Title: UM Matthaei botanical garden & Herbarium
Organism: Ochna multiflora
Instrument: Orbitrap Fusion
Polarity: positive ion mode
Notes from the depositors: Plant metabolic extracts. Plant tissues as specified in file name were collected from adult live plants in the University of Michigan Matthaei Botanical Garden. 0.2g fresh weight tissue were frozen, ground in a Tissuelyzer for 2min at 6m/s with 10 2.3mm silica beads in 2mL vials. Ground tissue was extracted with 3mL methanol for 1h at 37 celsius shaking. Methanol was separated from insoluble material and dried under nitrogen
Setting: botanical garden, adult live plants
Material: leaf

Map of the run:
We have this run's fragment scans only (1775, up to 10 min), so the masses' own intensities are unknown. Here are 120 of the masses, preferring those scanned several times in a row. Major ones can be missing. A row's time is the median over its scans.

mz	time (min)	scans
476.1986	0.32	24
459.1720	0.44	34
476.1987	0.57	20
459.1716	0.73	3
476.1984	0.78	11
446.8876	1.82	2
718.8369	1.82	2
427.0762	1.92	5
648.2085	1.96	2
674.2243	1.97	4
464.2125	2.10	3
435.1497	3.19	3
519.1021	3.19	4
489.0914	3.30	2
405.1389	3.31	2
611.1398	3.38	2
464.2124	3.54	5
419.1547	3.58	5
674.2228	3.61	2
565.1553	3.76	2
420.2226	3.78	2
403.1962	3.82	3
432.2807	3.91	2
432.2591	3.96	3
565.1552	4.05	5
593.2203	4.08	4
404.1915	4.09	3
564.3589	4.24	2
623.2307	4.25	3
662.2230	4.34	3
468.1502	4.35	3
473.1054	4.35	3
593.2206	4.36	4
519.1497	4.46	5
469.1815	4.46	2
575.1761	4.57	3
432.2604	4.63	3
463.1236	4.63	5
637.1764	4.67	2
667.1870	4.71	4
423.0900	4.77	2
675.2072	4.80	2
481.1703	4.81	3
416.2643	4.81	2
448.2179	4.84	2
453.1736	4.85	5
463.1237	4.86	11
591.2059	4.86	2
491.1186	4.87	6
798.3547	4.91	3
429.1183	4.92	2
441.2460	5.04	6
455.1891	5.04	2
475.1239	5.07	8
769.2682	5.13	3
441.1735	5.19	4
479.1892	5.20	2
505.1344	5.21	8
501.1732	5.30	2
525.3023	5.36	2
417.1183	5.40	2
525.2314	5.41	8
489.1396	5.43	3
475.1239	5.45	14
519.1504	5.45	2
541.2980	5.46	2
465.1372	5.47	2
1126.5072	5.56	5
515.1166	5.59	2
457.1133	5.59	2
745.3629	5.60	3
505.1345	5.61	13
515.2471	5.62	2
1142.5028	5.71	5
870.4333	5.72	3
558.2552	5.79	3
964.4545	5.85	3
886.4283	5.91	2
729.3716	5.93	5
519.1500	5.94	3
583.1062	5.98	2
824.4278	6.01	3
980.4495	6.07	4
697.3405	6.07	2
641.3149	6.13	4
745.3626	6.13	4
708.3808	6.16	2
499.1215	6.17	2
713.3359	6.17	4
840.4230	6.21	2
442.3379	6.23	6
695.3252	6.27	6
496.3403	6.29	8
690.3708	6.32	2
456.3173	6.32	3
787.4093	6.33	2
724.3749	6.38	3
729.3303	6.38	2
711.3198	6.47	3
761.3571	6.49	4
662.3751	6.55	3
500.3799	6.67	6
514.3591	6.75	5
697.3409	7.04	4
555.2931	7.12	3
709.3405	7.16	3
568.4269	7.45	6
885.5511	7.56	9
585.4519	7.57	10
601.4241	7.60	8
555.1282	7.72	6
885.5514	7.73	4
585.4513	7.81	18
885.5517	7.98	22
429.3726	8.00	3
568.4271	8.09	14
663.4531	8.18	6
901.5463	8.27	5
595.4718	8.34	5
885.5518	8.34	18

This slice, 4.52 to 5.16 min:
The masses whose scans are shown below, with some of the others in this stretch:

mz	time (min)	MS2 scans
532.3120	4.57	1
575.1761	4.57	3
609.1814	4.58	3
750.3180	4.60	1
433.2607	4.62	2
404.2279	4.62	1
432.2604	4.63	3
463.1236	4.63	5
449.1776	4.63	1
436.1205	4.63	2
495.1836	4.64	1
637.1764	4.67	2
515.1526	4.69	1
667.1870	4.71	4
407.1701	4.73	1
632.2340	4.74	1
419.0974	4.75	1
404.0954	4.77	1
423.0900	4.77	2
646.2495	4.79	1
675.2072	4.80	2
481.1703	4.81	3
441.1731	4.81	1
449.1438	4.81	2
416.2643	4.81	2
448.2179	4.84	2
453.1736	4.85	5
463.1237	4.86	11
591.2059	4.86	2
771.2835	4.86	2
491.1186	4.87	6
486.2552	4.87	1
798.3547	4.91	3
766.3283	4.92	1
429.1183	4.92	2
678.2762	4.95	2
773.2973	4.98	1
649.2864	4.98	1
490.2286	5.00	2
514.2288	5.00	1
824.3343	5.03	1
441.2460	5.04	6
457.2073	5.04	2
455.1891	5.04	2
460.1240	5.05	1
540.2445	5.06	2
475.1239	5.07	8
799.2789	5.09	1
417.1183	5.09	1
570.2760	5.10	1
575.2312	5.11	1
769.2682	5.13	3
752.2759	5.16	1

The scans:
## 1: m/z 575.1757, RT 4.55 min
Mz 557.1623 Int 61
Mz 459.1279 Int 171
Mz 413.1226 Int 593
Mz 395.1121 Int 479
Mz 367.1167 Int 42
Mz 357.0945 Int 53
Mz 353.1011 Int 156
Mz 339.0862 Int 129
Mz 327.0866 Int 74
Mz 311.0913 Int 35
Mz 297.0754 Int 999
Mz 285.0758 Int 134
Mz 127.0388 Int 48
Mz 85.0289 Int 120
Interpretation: Ion formula C28H31O13+; adduct and structure open. Estimated probability 0.99. Class: Flavonoids.
Fragment ions:
  m/z 85.0289 C4H5O2+
  m/z 127.0388 C6H7O3+
  m/z 285.0758 C16H13O5+
  m/z 297.0754 C17H13O5+
  m/z 327.0866 C18H15O6+
  m/z 339.0862 C19H15O6+
  m/z 395.1121 C22H19O7+
  m/z 413.1226 C22H21O8+
  m/z 459.1279 C23H23O10+

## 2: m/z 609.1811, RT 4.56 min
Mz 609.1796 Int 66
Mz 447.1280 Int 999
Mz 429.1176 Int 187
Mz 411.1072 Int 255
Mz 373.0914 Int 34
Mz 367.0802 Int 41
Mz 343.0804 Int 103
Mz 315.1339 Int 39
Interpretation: Likely formula C28H32O15 ([M+H]+, ion C28H33O15+). Estimated probability 0.97.
Fragment ions:
  m/z 411.1072 C22H19O8+
  m/z 429.1176 C22H21O9+
  m/z 447.1280 C22H23O10+
  m/z 609.1796 precursor

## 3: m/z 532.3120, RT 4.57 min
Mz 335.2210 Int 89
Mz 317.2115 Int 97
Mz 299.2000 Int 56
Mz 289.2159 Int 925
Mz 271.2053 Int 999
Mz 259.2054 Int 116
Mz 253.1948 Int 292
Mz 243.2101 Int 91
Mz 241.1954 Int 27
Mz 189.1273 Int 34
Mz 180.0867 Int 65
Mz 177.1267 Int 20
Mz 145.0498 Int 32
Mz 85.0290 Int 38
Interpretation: [M+NH4]+ of C26H42O10; a weak lead is CC1(CCOC2OC(CO)C(O)C(O)C2O)CCC23OC2(C1)C(O)CC1C(C)(C(=O)O)CCCC13C or something close to it. Estimated probability 0.60.
Candidates for C26H42O10 [M+NH4]+, with the chance of each:
  0.20 CC1(CCOC2OC(CO)C(O)C(O)C2O)CCC23OC2(C1)C(O)CC1C(C)(C(=O)O)CCCC13C
  0.07 CC1(CCOC2OC(CO)C(O)C(O)C2O)CCC2(O)C(CC(=O)C3C(C)(C(=O)O)CCCC32C)C1
  0.06 CC12CCC3C(CC(O)C4C(C)(C(=O)O)CCCC34C)(C1)OC2COC1OC(CO)C(O)C(O)C1O
  0.67 something else
Fragment ions:
  m/z 180.0867 C6H14NO5+
  m/z 253.1948 C19H25+
  m/z 259.2054 C18H27O+
  m/z 271.2053 C19H27O+
  m/z 289.2159 C19H29O2+
  m/z 335.2210 C20H31O4+

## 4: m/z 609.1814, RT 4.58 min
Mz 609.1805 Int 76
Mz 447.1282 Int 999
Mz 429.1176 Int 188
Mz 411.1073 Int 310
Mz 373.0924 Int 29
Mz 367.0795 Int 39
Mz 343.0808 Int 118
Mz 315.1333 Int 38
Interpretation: Likely formula C28H32O15 ([M+H]+, ion C28H33O15+). Estimated probability 0.97. Class: Flavonoids.
Fragment ions:
  m/z 343.0808 C18H15O7+
  m/z 411.1073 C22H19O8+
  m/z 429.1176 C22H21O9+
  m/z 447.1282 C22H23O10+
  m/z 609.1805 precursor

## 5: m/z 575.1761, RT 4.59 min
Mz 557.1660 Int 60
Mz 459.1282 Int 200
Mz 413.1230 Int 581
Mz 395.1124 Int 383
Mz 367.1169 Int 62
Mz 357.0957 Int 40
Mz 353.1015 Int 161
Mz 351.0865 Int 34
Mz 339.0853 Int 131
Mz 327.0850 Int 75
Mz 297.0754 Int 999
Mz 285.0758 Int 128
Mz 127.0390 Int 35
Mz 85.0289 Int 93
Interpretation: Ion formula C28H31O13+; adduct and structure open. Estimated probability 0.99.
Fragment ions:
  m/z 85.0289 C4H5O2+
  m/z 285.0758 C16H13O5+
  m/z 297.0754 C17H13O5+
  m/z 353.1015 C20H17O6+
  m/z 367.1169 C21H19O6+
  m/z 395.1124 C22H19O7+
  m/z 413.1230 C22H21O8+
  m/z 459.1282 C23H23O10+
  m/z 557.1660 C28H29O12+

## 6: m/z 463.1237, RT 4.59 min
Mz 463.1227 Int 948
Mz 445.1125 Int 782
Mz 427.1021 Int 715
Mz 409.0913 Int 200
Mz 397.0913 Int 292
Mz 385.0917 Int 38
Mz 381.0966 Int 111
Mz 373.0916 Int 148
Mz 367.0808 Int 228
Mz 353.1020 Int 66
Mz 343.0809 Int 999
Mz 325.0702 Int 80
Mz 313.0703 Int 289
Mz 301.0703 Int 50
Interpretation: Ion formula C22H23O11+; adduct and structure open. Estimated probability 1.00.
Fragment ions:
  m/z 301.0703 C16H13O6+
  m/z 313.0703 C17H13O6+
  m/z 325.0702 C18H13O6+
  m/z 343.0809 C18H15O7+
  m/z 353.1020 C20H17O6+
  m/z 367.0808 C20H15O7+
  m/z 373.0916 C19H17O8+
  m/z 381.0966 C21H17O7+
  m/z 397.0913 C21H17O8+
  m/z 409.0913 C22H17O8+
  m/z 427.1021 C22H19O9+
  m/z 445.1125 C22H21O10+
  m/z 463.1227 precursor

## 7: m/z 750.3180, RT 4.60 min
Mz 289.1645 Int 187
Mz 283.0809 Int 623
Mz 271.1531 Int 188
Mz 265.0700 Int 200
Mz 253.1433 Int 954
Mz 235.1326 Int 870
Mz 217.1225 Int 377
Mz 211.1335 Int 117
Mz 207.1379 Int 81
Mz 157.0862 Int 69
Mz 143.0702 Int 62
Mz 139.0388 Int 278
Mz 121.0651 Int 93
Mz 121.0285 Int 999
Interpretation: By mass alone: 157.0862 C8H13O3+, 121.0651 C8H9O+.

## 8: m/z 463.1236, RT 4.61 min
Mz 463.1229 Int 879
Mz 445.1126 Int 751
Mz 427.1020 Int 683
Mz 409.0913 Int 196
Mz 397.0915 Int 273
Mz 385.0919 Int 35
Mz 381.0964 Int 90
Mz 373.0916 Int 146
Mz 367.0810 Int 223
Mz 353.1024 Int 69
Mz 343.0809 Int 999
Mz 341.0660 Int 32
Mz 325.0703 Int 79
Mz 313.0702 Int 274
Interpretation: Ion formula C22H23O11+; adduct and structure open. Estimated probability 1.00.
Fragment ions:
  m/z 313.0702 C17H13O6+
  m/z 325.0703 C18H13O6+
  m/z 343.0809 C18H15O7+
  m/z 353.1024 C20H17O6+
  m/z 367.0810 C20H15O7+
  m/z 373.0916 C19H17O8+
  m/z 381.0964 C21H17O7+
  m/z 397.0915 C21H17O8+
  m/z 409.0913 C22H17O8+
  m/z 427.1020 C22H19O9+
  m/z 445.1126 C22H21O10+
  m/z 463.1229 precursor

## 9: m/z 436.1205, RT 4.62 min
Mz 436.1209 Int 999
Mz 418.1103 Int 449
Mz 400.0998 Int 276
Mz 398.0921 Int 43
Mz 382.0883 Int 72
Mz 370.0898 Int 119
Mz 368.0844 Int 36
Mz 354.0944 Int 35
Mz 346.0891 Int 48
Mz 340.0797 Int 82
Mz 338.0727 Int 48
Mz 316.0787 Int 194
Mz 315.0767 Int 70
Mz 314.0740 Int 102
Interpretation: Probably not a sample metabolite as such: iron adduct ion, FeC17H32O7S+. Estimated probability 0.73.

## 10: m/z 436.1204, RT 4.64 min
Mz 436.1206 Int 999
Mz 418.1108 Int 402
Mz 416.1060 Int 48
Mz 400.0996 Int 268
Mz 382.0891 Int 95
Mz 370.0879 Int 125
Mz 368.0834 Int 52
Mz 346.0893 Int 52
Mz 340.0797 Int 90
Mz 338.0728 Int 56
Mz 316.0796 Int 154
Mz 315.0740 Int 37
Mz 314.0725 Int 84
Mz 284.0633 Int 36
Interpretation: Probably not a sample metabolite as such: iron adduct ion, FeC17H32O7S+. Estimated probability 0.73.

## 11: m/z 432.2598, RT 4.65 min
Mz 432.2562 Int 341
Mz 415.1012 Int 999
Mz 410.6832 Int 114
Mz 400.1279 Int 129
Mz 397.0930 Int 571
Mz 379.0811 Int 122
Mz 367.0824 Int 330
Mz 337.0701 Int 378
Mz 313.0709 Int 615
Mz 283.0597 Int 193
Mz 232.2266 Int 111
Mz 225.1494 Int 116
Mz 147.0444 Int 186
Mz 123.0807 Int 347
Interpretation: Best ion formula, uncertain: C21H38NO8+. A better scan would help confirm this. Much of the strong signal is not assigned to this ion.

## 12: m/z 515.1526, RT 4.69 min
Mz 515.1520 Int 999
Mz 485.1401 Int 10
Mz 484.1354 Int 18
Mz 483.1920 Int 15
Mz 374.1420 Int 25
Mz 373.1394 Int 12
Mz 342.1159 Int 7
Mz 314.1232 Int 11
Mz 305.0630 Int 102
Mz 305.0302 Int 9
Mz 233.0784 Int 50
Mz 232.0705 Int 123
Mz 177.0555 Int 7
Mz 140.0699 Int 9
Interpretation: Likely formula C24H28O11 ([M+Na]+, ion C24H28NaO11+). Estimated probability 0.84.
Candidates for C24H28O11 [M+Na]+, with the chance of each:
  0.22 COc1cc(C=CCO)cc(OC)c1OC1OC(COC(=O)c2ccc(O)cc2)C(O)C(O)C1O (in silico)
  0.78 something else
Fragment ions:
  m/z 177.0555 C10H9O3+
  m/z 232.0705 C11H13NaO4+•
  m/z 233.0784 C11H14NaO4+
  m/z 305.0302 C14H9O8+
  m/z 305.0630 C13H14NaO7+
  m/z 484.1354 C23H25NaO10+•
  m/z 515.1520 precursor

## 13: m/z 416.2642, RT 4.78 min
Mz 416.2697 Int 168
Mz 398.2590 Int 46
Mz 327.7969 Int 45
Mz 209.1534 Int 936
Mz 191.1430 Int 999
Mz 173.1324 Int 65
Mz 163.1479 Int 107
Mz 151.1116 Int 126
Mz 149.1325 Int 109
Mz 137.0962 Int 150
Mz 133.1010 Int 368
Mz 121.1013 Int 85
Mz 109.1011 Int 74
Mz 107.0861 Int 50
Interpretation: Likely formula C21H34O7 ([M+NH4]+, ion C21H38NO7+). Estimated probability 0.71.
Fragment ions:
  m/z 107.0861 C8H11+
  m/z 109.1011 C8H13+
  m/z 121.1013 C9H13+
  m/z 133.1010 C10H13+
  m/z 137.0962 C9H13O+
  m/z 149.1325 C11H17+
  m/z 151.1116 C10H15O+
  m/z 163.1479 C12H19+
  m/z 173.1324 C13H17+
  m/z 191.1430 C13H19O+
  m/z 209.1534 C13H21O2+
  m/z 416.2697 precursor

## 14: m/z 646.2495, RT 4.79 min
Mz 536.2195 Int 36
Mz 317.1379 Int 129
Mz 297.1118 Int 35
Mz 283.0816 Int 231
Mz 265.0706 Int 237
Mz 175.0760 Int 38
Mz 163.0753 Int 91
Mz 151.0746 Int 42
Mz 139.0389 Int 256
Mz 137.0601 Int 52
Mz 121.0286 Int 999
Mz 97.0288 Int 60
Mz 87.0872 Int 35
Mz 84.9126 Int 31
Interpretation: Best ion formula, uncertain: C32H40NO13+. Estimated probability 0.80.
Fragment ions:
  m/z 97.0288 C5H5O2+
  m/z 121.0286 C7H5O2+
  m/z 137.0601 C8H9O2+
  m/z 139.0389 C7H7O3+
  m/z 163.0753 C10H11O2+
  m/z 265.0706 C13H13O6+
  m/z 283.0816 C13H15O7+
  m/z 317.1379 C18H21O5+

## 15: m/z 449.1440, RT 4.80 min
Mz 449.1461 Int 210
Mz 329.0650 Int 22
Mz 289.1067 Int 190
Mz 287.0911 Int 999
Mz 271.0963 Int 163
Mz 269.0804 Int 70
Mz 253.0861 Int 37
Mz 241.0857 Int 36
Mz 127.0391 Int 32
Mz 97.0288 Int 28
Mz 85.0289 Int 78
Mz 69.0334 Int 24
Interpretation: Best ion formula, uncertain: C22H25O10+. Estimated probability 0.76.
Fragment ions:
  m/z 85.0289 C4H5O2+
  m/z 269.0804 C16H13O4+
  m/z 271.0963 C16H15O4+
  m/z 287.0911 C16H15O5+
  m/z 289.1067 C16H17O5+
  m/z 449.1461 precursor

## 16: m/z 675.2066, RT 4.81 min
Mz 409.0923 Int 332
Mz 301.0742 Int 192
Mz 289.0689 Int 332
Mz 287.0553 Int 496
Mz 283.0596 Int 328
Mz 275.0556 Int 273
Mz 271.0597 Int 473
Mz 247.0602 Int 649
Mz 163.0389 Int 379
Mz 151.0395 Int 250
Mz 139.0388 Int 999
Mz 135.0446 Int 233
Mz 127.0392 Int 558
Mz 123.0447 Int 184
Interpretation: Likely formula C36H34O13 ([M+H]+, ion C36H35O13+). Estimated probability 0.94. Class: Flavonoids.
Fragment ions:
  m/z 123.0447 C7H7O2+
  m/z 127.0392 C6H7O3+
  m/z 135.0446 C8H7O2+
  m/z 139.0388 C7H7O3+
  m/z 151.0395 C8H7O3+
  m/z 163.0389 C9H7O3+
  m/z 247.0602 C13H11O5+
  m/z 271.0597 C15H11O5+
  m/z 275.0556 C14H11O6+
  m/z 283.0596 C16H11O5+
  m/z 287.0553 C15H11O6+
  m/z 409.0923 C22H17O8+

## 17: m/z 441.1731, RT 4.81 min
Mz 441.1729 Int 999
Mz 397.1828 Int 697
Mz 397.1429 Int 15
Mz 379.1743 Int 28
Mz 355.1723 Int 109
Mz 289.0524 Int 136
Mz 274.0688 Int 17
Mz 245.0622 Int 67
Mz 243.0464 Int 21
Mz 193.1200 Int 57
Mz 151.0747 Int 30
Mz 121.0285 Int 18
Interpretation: Likely formula C19H30O10 ([M+Na]+, ion C19H30NaO10+). Estimated probability 0.98.
Fragment ions:
  m/z 151.0747 C9H11O2+
  m/z 193.1200 C10H18NaO2+
  m/z 355.1723 C16H28NaO7+
  m/z 397.1828 C18H30NaO8+
  m/z 441.1729 precursor

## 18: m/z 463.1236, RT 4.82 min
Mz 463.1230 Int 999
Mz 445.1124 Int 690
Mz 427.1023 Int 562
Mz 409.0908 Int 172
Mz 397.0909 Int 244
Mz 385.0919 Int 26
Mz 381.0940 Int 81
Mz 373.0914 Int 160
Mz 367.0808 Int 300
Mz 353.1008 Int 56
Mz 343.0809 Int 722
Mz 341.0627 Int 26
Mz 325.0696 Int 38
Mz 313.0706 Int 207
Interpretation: Ion formula C22H23O11+; adduct and structure open. Estimated probability 1.00.
Fragment ions:
  m/z 313.0706 C17H13O6+
  m/z 343.0809 C18H15O7+
  m/z 367.0808 C20H15O7+
  m/z 373.0914 C19H17O8+
  m/z 427.1023 C22H19O9+
  m/z 445.1124 C22H21O10+
  m/z 463.1230 precursor

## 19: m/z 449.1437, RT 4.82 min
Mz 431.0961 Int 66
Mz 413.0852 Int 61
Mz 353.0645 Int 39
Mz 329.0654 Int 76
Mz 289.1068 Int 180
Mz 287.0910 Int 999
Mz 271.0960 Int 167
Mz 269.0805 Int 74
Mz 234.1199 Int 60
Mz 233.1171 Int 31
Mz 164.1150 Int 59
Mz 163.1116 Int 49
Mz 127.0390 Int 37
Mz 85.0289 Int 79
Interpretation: Best ion formula, uncertain: C22H25O10+. Estimated probability 0.76.
Candidates for C22H24O10 [M+H]+, with the chance of each:
  0.06 COc1cc(OC2OC(CO)C(O)C(O)C2O)c2c(O)c3c(cc2c1)CC(C)=COC3=O
  0.05 Quinquangulin-6-glucoside, COc1cc(OC2OC(CO)C(O)C(O)C2O)c2c(O)c3c(=O)cc(C)oc3cc2c1C
  0.89 something else
Fragment ions:
  m/z 85.0289 C4H5O2+
  m/z 163.1116 C11H15O+
  m/z 269.0805 C16H13O4+
  m/z 271.0960 C16H15O4+
  m/z 287.0910 C16H15O5+
  m/z 289.1068 C16H17O5+
  m/z 329.0654 C17H13O7+

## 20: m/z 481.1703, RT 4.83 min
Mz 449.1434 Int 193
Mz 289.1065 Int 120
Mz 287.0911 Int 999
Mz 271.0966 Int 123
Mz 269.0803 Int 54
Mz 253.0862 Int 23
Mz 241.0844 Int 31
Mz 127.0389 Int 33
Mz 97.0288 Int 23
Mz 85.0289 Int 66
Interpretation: Ion formula C23H29O11+; adduct and structure open. Estimated probability 0.95.
Fragment ions:
  m/z 85.0289 C4H5O2+
  m/z 269.0803 C16H13O4+
  m/z 271.0966 C16H15O4+
  m/z 287.0911 C16H15O5+
  m/z 289.1065 C16H17O5+
  m/z 449.1434 C22H25O10+

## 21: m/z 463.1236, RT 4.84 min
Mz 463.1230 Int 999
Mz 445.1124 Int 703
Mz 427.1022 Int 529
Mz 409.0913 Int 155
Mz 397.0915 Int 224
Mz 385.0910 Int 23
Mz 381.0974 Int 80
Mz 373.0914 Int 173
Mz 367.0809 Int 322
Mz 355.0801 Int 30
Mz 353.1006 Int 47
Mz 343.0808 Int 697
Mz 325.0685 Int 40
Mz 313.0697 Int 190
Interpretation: Ion formula C22H23O11+; adduct and structure open. Estimated probability 1.00. Class: Flavonoids.
Fragment ions:
  m/z 343.0808 C18H15O7+
  m/z 367.0809 C20H15O7+
  m/z 373.0914 C19H17O8+
  m/z 381.0974 C21H17O7+
  m/z 397.0915 C21H17O8+
  m/z 409.0913 C22H17O8+
  m/z 427.1022 C22H19O9+
  m/z 445.1124 C22H21O10+
  m/z 463.1230 precursor

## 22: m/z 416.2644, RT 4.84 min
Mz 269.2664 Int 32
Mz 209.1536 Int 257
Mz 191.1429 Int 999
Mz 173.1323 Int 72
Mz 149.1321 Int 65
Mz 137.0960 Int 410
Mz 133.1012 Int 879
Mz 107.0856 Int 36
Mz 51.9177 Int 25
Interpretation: Likely formula C21H34O7 ([M+NH4]+, ion C21H38NO7+). Estimated probability 0.74.
Fragment ions:
  m/z 133.1012 C10H13+
  m/z 137.0960 C9H13O+
  m/z 149.1321 C11H17+
  m/z 173.1323 C13H17+
  m/z 191.1429 C13H19O+
  m/z 209.1536 C13H21O2+

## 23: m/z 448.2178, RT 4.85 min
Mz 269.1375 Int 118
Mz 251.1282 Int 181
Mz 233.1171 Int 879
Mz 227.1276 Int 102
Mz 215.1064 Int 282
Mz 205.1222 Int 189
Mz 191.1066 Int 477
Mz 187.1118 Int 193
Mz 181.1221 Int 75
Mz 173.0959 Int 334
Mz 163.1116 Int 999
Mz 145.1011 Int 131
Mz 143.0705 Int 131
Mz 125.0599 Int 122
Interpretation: Likely formula C20H30O10 ([M+NH4]+, ion C20H34NO10+). Estimated probability 0.98.
Candidates for C20H30O10 [M+NH4]+, with the chance of each:
  0.41 CC(C=CC(=O)O)=CC=CCC(OC1OC(CO)C(O)C(O)C1O)C(C)CC(=O)O
  0.59 something else
Fragment ions:
  m/z 125.0599 C7H9O2+
  m/z 143.0705 C7H11O3+
  m/z 145.1011 C11H13+
  m/z 163.1116 C11H15O+
  m/z 173.0959 C12H13O+
  m/z 181.1221 C11H17O2+
  m/z 187.1118 C13H15O+
  m/z 191.1066 C12H15O2+
  m/z 205.1222 C13H17O2+
  m/z 215.1064 C14H15O2+
  m/z 227.1276 C12H19O4+
  m/z 233.1171 C14H17O3+
  m/z 251.1282 C14H19O4+

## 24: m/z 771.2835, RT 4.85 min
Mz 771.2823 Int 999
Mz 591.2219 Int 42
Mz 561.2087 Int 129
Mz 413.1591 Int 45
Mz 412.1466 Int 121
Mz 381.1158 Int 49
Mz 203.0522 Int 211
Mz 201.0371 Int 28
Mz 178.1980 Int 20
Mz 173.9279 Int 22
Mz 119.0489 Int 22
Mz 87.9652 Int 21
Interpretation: Likely formula C37H48O16 ([M+Na]+, ion C37H48NaO16+). Estimated probability 0.97.
Candidates for C37H48O16 [M+Na]+, with the chance of each:
  0.11 COc1cc(C(OC2OC(CO)C(O)C(O)C2O)C(CO)Oc2c(OC)cc(C3Oc4c(OC)cc(CCCO)cc4C3CO)cc2OC)ccc1O (in silico)
  0.04 COc1cc(C(O)C(COC2OC(CO)C(O)C(O)C2O)Oc2c(OC)cc(C3Oc4c(OC)cc(CCCO)cc4C3CO)cc2OC)ccc1O (in silico)
  0.03 COc1cc(CC2COC(c3cc(OC)c(OC(CO)C(OC4OC(CO)C(O)C(O)C4O)c4ccc(O)c(OC)c4)c(OC)c3)C2CO)ccc1O (in silico)
  0.82 something else
Fragment ions:
  m/z 119.0489 C8H7O+
  m/z 201.0371 C6H10NaO6+
  m/z 203.0522 C6H12NaO6+
  m/z 381.1158 C16H22NaO9+
  m/z 412.1466 C30H20O2+•
  m/z 561.2087 C30H34NaO9+
  m/z 591.2219 C31H36NaO10+
  m/z 771.2823 precursor

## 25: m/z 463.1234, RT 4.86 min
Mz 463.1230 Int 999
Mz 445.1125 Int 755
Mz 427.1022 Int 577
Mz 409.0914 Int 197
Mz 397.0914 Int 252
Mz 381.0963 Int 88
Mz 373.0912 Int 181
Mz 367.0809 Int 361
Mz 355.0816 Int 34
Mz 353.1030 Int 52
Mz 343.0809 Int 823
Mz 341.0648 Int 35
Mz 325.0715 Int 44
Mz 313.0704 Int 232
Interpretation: Ion formula C22H23O11+; adduct and structure open. Estimated probability 1.00.
Fragment ions:
  m/z 313.0704 C17H13O6+
  m/z 325.0715 C18H13O6+
  m/z 343.0809 C18H15O7+
  m/z 353.1030 C20H17O6+
  m/z 355.0816 C19H15O7+
  m/z 367.0809 C20H15O7+
  m/z 373.0912 C19H17O8+
  m/z 381.0963 C21H17O7+
  m/z 397.0914 C21H17O8+
  m/z 409.0914 C22H17O8+
  m/z 427.1022 C22H19O9+
  m/z 445.1125 C22H21O10+
  m/z 463.1230 precursor

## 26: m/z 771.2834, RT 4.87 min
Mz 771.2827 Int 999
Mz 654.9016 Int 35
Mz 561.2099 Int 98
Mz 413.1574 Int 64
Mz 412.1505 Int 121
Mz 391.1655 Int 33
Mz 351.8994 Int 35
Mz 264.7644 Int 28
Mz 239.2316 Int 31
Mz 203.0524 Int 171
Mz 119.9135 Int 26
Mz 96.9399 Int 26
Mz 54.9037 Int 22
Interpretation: Likely formula C37H48O16 ([M+Na]+, ion C37H48NaO16+). Another ion of the same compound would help confirm this. Estimated probability 0.89.
Fragment ions:
  m/z 203.0524 C6H12NaO6+
  m/z 412.1505 C21H25NaO7+•
  m/z 413.1574 C21H26NaO7+
  m/z 561.2099 C30H34NaO9+
  m/z 771.2827 precursor

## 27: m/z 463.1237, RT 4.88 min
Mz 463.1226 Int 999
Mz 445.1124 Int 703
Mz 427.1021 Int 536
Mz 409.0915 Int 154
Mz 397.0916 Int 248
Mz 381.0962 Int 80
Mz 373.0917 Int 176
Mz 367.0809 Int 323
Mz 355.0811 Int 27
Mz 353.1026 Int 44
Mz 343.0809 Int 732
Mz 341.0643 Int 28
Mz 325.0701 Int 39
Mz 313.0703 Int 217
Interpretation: Ion formula C22H23O11+; adduct and structure open. Estimated probability 1.00.
Fragment ions:
  m/z 313.0703 C17H13O6+
  m/z 325.0701 C18H13O6+
  m/z 343.0809 C18H15O7+
  m/z 353.1026 C20H17O6+
  m/z 367.0809 C20H15O7+
  m/z 373.0917 C19H17O8+
  m/z 381.0962 C21H17O7+
  m/z 397.0916 C21H17O8+
  m/z 409.0915 C22H17O8+
  m/z 427.1021 C22H19O9+
  m/z 445.1124 C22H21O10+
  m/z 463.1226 precursor

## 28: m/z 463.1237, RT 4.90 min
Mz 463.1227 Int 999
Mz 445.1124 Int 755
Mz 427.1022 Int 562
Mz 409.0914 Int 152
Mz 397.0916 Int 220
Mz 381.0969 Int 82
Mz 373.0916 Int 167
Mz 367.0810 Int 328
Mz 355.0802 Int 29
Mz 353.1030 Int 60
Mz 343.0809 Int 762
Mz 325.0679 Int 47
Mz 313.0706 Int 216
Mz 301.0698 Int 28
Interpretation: Ion formula C22H23O11+; adduct and structure open. Estimated probability 1.00.
Fragment ions:
  m/z 313.0706 C17H13O6+
  m/z 343.0809 C18H15O7+
  m/z 353.1030 C20H17O6+
  m/z 367.0810 C20H15O7+
  m/z 373.0916 C19H17O8+
  m/z 381.0969 C21H17O7+
  m/z 397.0916 C21H17O8+
  m/z 409.0914 C22H17O8+
  m/z 427.1022 C22H19O9+
  m/z 445.1124 C22H21O10+
  m/z 463.1227 precursor

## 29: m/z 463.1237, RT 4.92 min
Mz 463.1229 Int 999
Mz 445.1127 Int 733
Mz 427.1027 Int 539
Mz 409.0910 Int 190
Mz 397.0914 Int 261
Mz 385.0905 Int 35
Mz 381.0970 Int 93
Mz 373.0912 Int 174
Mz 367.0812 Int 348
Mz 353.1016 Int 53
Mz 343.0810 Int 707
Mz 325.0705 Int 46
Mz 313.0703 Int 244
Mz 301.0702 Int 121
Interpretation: Ion formula C22H23O11+; adduct and structure open. Estimated probability 1.00. Class: Flavonoids.
Fragment ions:
  m/z 301.0702 C16H13O6+
  m/z 313.0703 C17H13O6+
  m/z 325.0705 C18H13O6+
  m/z 343.0810 C18H15O7+
  m/z 353.1016 C20H17O6+
  m/z 367.0812 C20H15O7+
  m/z 373.0912 C19H17O8+
  m/z 381.0970 C21H17O7+
  m/z 397.0914 C21H17O8+
  m/z 409.0910 C22H17O8+
  m/z 427.1027 C22H19O9+
  m/z 445.1127 C22H21O10+
  m/z 463.1229 precursor

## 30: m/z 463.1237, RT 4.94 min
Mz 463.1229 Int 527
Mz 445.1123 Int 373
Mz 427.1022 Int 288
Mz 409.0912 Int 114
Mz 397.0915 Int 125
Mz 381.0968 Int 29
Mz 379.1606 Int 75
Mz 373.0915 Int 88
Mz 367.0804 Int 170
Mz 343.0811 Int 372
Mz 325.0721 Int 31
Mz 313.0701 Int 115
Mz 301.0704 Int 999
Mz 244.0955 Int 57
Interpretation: Ion formula C22H23O11+; adduct and structure open. Estimated probability 1.00.
Fragment ions:
  m/z 301.0704 C16H13O6+
  m/z 313.0701 C17H13O6+
  m/z 343.0811 C18H15O7+
  m/z 373.0915 C19H17O8+
  m/z 397.0915 C21H17O8+
  m/z 409.0912 C22H17O8+
  m/z 427.1022 C22H19O9+
  m/z 445.1123 C22H21O10+
  m/z 463.1229 precursor

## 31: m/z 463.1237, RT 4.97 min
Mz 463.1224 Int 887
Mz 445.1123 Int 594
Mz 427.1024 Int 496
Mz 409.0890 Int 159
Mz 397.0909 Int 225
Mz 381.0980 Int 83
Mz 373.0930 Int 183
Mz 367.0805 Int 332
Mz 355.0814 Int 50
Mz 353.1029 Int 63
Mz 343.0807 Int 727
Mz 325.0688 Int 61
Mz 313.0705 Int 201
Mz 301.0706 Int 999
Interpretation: Ion formula C22H23O11+; adduct and structure open. Estimated probability 1.00.
Fragment ions:
  m/z 301.0706 C16H13O6+
  m/z 313.0705 C17H13O6+
  m/z 343.0807 C18H15O7+
  m/z 353.1029 C20H17O6+
  m/z 355.0814 C19H15O7+
  m/z 367.0805 C20H15O7+
  m/z 373.0930 C19H17O8+
  m/z 381.0980 C21H17O7+
  m/z 427.1024 C22H19O9+
  m/z 445.1123 C22H21O10+
  m/z 463.1224 precursor

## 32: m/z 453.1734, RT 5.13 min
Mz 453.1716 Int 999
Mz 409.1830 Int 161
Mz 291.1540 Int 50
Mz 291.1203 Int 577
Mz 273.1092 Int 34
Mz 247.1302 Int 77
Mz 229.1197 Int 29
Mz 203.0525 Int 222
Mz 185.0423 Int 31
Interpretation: This mass peaks at the same time as that of scan 23, and the two masses fit one molecule, C20H30O10, as [M+NH4]+ there and [M+Na]+ here. So this ion is probably C20H30NaO10+.
Fragment ions:
  m/z 185.0423 C6H10NaO5+
  m/z 203.0525 C6H12NaO6+
  m/z 229.1197 C13H18NaO2+
  m/z 247.1302 C13H20NaO3+
  m/z 273.1092 C14H18NaO4+
  m/z 291.1203 C14H20NaO5+
  m/z 409.1830 C19H30NaO8+
  m/z 453.1716 precursor

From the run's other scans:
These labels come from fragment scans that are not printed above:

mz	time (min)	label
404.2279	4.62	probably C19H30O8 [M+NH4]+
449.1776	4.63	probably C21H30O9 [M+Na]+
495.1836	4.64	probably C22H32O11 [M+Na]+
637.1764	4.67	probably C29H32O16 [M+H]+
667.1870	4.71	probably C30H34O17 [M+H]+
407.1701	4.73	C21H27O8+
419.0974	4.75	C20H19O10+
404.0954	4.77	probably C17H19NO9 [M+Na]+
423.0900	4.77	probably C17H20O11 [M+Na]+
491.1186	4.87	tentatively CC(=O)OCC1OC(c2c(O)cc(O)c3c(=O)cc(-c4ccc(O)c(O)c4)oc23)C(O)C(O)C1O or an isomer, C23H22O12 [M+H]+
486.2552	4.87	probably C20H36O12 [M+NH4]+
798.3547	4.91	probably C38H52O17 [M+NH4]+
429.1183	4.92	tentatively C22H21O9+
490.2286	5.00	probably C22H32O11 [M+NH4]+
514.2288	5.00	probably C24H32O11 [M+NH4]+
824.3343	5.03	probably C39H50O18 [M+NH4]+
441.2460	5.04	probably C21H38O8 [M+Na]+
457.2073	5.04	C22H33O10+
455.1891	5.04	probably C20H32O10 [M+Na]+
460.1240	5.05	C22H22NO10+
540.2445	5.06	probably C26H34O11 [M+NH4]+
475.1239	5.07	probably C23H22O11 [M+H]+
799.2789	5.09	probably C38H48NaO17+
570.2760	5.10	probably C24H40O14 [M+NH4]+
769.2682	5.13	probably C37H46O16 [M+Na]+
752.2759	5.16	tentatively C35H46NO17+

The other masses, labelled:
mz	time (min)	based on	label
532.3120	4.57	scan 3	tentatively CC1(CCOC2OC(CO)C(O)C(O)C2O)CCC23OC2(C1)C(O)CC1C(C)(C(=O)O)CCCC13C or an isomer, C26H42O10 [M+NH4]+
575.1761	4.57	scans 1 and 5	C28H31O13+
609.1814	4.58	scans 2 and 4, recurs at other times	probably C28H32O15 [M+H]+ (perhaps background, or a peak's tail)
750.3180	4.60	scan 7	not assigned
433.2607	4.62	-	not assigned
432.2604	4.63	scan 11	tentatively C21H38NO8+ (the spectrum may be mixed)
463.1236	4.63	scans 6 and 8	C22H23O11+
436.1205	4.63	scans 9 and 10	probably an iron adduct ion
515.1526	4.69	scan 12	probably C24H28O11 [M+Na]+
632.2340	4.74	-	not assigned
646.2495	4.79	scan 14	tentatively C32H40NO13+
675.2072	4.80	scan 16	probably C36H34O13 [M+H]+
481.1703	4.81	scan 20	C23H29O11+
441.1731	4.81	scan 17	probably C19H30O10 [M+Na]+
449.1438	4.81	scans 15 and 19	tentatively C22H25O10+
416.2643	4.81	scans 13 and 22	probably C21H34O7 [M+NH4]+
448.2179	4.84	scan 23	probably C20H30O10 [M+NH4]+
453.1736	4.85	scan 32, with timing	probably [M+Na]+ of the molecule that gives 448.2179 (C20H30O10)
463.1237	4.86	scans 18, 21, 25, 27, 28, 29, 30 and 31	C22H23O11+
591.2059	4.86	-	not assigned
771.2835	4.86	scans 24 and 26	probably C37H48O16 [M+Na]+
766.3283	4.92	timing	probably [M+NH4]+ of the molecule that gives 771.2835 (C37H48O16)
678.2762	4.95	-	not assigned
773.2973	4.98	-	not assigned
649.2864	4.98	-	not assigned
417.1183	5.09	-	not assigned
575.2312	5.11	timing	probably [M+Na]+ of the molecule that gives 570.2760 (C24H40O14)

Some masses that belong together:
- At 4.84 min, 2 masses probably come from one molecule, C20H30O10: 448.2179 [M+NH4]+ and 453.1736 [M+Na]+.
- At 4.86 min, 2 masses probably come from one molecule, C37H48O16: 771.2835 [M+Na]+ and 766.3283 [M+NH4]+.
- At 5.10 min, 2 masses probably come from one molecule, C24H40O14: 570.2760 [M+NH4]+ and 575.2312 [M+Na]+.